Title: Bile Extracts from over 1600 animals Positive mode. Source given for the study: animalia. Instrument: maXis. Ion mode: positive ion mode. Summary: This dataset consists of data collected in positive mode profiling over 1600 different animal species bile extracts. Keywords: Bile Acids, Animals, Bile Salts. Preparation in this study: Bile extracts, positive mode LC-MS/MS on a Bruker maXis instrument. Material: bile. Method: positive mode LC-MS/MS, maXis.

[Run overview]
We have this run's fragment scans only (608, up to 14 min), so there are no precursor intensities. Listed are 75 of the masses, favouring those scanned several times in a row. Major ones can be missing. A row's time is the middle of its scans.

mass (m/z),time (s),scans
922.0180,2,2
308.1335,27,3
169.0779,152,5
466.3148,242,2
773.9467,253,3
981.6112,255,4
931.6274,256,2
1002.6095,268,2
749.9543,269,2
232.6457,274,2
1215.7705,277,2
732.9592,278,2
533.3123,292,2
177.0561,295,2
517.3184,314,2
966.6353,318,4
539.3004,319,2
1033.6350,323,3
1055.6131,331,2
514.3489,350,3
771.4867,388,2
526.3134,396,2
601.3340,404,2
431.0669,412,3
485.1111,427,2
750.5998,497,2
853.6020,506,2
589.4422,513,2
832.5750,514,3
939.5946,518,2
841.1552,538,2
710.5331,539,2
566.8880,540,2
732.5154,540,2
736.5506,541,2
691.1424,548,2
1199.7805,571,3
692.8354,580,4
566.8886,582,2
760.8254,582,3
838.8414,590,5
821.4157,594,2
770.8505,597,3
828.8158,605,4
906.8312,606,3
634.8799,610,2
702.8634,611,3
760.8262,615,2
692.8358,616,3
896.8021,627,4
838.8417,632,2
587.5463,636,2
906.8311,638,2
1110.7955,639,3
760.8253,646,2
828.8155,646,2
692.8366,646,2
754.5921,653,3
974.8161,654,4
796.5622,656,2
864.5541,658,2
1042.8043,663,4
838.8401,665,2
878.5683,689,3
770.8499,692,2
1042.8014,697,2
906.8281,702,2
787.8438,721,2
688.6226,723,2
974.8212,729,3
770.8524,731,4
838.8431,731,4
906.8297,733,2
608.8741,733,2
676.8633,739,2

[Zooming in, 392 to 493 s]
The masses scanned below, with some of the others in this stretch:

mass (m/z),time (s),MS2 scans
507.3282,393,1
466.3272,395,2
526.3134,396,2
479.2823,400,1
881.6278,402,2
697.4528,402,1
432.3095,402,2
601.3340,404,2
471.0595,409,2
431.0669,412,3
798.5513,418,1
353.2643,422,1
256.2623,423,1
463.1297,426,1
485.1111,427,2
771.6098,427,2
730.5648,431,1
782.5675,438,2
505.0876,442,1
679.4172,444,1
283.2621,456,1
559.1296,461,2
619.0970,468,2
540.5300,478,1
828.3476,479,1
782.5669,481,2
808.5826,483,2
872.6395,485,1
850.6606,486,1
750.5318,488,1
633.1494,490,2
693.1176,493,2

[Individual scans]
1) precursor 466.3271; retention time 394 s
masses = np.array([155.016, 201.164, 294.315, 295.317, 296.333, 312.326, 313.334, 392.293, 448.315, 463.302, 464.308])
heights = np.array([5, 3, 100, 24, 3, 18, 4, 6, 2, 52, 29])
[M+H]+ of LPE O-18:1, C23H48NO6P. Confidence 0.90.
Peaks: m/z 392.293 C20H43NO4P+ (C3H6O2 lost); m/z 312.326 C20H42NO+ (C3H7O5P lost); m/z 294.315 C20H40N+ (C3H9O6P lost)

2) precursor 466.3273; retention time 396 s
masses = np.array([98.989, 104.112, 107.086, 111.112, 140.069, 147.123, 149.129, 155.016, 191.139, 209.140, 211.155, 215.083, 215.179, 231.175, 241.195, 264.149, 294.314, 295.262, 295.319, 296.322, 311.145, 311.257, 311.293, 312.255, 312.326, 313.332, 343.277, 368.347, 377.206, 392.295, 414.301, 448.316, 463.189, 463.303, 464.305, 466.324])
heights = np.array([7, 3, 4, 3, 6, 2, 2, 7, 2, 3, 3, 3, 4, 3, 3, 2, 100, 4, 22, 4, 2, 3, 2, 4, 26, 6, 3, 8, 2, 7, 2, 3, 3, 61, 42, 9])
Composition C23H49NO6P+; not identified further. A better scan would help confirm this.

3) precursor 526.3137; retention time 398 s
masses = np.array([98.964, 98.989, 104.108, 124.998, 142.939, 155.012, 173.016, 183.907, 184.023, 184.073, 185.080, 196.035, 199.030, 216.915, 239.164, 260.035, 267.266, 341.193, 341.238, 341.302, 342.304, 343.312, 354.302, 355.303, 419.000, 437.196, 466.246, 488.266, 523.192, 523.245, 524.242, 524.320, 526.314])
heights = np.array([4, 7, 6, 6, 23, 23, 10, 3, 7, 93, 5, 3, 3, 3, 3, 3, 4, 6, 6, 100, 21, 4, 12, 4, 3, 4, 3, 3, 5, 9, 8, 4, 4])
A weak lead: LPS 18:0, C24H48NO9P, [M+H]+. Confidence 0.55.
Peaks: m/z 526.314 precursor; m/z 354.302 C21H40NO3+ (C3H9O6P lost); m/z 184.073 C5H15NO4P+; m/z 104.108 C5H14NO+

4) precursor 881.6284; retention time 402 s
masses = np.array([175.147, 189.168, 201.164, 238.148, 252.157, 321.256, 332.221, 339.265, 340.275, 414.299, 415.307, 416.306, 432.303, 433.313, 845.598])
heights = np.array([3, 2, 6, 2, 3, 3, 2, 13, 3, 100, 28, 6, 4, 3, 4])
C52H85N2O9+; most likely C52H84N2O9 as [M+H]+. No structure assigned. Confidence 0.84. Likely class: Steroids and steroid derivatives.
Peaks: m/z 415.307 C23H43O6+; m/z 339.265 C19H35N2O3+; m/z 201.164 C15H21+
Candidates for C52H84N2O9 [M+H]+, with the chance of each: CC(CCC(=O)NCC(=O)OC1CCC2(C)C(C1)CC(O)C1C2CCC2(C)C(C(C)CCC(=O)NCC(=O)O)CCC12)C1CCC2C3C(O)CC4CC(O)CCC4(C)C3CCC12C (0.59); CC(CCC(=O)NCC(=O)O)C1CCC2C3C(O)CC4CC(OC(=O)CNC(=O)CCC(C)C5CCC6C7CCC8CC(O)CCC8(C)C7CC(O)C56C)CCC4(C)C3CCC12C (0.10); CC(CCC(=O)NCC(=O)OC1CCC2(C)C(CCC3C2CC(O)C2(C)C(C(C)CCC(=O)NCC(=O)O)CCC32)C1)C1CCC2C3CCC4CC(O)CCC4(C)C3CC(O)C12C (0.03); something else (0.28)

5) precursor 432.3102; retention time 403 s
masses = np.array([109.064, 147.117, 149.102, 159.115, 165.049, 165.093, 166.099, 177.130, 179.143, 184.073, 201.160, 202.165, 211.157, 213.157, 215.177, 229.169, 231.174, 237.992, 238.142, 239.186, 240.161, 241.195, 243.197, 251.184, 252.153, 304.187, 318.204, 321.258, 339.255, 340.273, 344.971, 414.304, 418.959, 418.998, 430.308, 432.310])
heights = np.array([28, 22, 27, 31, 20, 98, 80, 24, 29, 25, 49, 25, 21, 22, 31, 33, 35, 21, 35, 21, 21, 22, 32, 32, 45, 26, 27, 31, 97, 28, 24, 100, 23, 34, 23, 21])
Best ion formula, uncertain: C26H42NO4+. Confidence 0.84.
Peaks: m/z 414.304 C26H40NO3+ (H2O lost); m/z 339.255 C20H35O4+ (C6H7N lost); m/z 321.258 C24H33+; m/z 243.197 C14H27O3+ (C12H15NO lost); m/z 241.195 C18H25+ (C8H17NO4 lost); m/z 240.161 C13H22NO3+ (C13H20O lost); m/z 231.174 C16H23O+; m/z 179.143 C12H19O+; m/z 177.130 C12H17O+; m/z 165.093 C10H13O2+; m/z 147.117 C11H15+; m/z 109.064 C7H9O+

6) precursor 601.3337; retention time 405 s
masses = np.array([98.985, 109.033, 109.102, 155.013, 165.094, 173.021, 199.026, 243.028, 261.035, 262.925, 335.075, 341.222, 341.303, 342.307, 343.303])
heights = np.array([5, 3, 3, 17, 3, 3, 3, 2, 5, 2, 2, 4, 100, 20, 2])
Composition C27H54O12P+; not identified further.

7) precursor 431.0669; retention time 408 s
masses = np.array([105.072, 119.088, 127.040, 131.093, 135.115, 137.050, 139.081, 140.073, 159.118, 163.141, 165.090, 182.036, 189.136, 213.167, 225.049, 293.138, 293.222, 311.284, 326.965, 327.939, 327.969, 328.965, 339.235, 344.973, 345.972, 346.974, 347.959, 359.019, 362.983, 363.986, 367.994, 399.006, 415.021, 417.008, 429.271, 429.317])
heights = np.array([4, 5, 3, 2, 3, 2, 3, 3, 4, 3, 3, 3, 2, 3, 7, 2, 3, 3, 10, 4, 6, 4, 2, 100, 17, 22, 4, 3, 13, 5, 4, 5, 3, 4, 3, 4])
Reads as inorganic or metal-containing ion. Confidence 0.80.

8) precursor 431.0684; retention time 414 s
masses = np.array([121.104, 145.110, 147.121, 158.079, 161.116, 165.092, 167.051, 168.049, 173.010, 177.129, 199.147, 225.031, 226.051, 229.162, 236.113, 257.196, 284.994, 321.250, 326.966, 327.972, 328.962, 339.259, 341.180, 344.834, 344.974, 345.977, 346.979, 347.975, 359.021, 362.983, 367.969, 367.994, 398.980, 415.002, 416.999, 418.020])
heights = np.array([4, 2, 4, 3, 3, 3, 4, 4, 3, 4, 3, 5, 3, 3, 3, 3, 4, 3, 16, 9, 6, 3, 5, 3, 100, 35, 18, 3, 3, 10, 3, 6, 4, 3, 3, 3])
Reads as inorganic or metal-containing ion. Confidence 0.80.

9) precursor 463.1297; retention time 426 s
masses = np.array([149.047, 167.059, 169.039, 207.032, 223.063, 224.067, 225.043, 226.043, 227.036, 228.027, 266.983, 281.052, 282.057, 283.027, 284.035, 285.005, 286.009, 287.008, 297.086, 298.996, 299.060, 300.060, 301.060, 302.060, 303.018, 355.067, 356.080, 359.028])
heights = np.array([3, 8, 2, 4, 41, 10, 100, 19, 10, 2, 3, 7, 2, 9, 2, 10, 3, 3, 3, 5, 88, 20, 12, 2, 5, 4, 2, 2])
Reads as siloxane background ion. Confidence 0.92.

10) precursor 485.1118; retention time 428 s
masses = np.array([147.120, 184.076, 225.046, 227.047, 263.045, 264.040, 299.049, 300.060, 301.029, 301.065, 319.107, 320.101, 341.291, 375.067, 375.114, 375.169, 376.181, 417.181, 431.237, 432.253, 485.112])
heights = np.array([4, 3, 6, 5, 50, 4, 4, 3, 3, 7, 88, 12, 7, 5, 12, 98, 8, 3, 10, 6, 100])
Best ion formula, uncertain: C23H21F3N2NaO3S+. This ion alone may not settle the call. Confidence 0.90.

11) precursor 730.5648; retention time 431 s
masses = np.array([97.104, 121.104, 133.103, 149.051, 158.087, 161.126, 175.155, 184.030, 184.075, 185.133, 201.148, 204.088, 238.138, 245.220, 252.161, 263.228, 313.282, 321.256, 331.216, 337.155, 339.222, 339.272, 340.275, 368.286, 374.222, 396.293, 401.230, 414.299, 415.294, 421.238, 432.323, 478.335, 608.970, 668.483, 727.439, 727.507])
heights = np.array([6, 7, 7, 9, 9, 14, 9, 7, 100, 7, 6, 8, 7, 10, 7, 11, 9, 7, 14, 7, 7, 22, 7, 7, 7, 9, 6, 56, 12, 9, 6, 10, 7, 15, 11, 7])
By mass alone: 133.103 C10H13+.

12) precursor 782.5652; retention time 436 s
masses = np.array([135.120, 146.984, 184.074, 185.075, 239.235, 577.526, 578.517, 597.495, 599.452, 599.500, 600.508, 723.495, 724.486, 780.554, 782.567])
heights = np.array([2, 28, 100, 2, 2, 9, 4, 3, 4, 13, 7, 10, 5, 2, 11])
Composition C42H82NNaO8P+; not identified further. Confidence 0.97. Likely class: Glycerophospholipids.
Peaks: m/z 782.567 precursor; m/z 724.486 C38H72NNaO8P+ (C4H10 lost); m/z 723.495 C39H73NaO8P+ (C3H9N lost); m/z 146.984 C4H4O4P+

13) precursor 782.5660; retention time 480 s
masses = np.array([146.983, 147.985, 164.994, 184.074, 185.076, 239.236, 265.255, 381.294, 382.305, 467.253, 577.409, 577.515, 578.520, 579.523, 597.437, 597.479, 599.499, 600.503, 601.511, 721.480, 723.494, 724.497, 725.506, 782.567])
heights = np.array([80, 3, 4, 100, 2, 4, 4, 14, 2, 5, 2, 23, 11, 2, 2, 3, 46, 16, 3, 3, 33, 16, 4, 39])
Composition C42H82NNaO8P+; not identified further. Confidence 0.97. Likely class: Glycerophospholipids.
Peaks: m/z 782.567 precursor; m/z 723.494 C39H73NaO8P+ (C3H9N lost); m/z 467.253 C23H41NaO6P+; m/z 265.255 C18H33O+; m/z 239.236 C16H31O+; m/z 146.983 C2H5NaO4P+

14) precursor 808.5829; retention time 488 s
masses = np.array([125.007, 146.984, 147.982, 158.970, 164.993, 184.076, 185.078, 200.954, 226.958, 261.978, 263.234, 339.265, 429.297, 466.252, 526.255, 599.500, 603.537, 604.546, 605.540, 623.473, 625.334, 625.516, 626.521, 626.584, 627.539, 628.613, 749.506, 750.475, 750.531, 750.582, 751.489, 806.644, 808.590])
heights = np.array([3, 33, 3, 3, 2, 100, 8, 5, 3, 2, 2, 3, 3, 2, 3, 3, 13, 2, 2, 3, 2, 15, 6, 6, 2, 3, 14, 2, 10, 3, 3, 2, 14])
Best ion formula, uncertain: C44H84NNaO8P+. Confidence 0.81. Likely class: Glycerophospholipids. A better scan would help confirm this.
Peaks: m/z 808.590 precursor; m/z 146.984 C4H4O4P+

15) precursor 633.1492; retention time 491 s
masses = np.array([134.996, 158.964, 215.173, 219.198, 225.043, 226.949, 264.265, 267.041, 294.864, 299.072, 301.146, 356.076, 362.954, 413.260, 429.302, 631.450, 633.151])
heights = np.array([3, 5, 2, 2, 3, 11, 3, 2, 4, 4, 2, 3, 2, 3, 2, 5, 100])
Reads as siloxane background ion. A better scan would help confirm this. Confidence 0.93.

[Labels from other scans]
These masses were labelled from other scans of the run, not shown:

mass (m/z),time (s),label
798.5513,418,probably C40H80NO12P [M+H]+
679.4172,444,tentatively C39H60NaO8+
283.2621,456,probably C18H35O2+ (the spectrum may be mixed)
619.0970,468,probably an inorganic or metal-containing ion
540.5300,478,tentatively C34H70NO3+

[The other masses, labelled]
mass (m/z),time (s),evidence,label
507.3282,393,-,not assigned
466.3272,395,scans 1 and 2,"LPE O-18:1, C23H48NO6P [M+H]+"
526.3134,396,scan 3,"tentatively LPS 18:0, C24H48NO9P [M+H]+"
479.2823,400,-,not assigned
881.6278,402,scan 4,probably C52H84N2O9 [M+H]+
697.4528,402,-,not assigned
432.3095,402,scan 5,tentatively C26H42NO4+
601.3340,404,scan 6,probably C27H54O12P+
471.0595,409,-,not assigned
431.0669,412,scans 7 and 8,probably an inorganic or metal-containing ion
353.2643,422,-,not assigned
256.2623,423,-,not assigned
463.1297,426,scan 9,probably a siloxane background ion
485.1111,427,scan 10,tentatively C23H21F3N2NaO3S+
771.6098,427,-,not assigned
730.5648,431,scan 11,not assigned
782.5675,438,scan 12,C42H82NNaO8P+
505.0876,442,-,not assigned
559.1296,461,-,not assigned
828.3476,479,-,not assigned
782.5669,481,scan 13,C42H82NNaO8P+
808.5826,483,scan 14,tentatively C44H84NNaO8P+
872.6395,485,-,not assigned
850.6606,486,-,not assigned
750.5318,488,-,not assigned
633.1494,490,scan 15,probably a siloxane background ion
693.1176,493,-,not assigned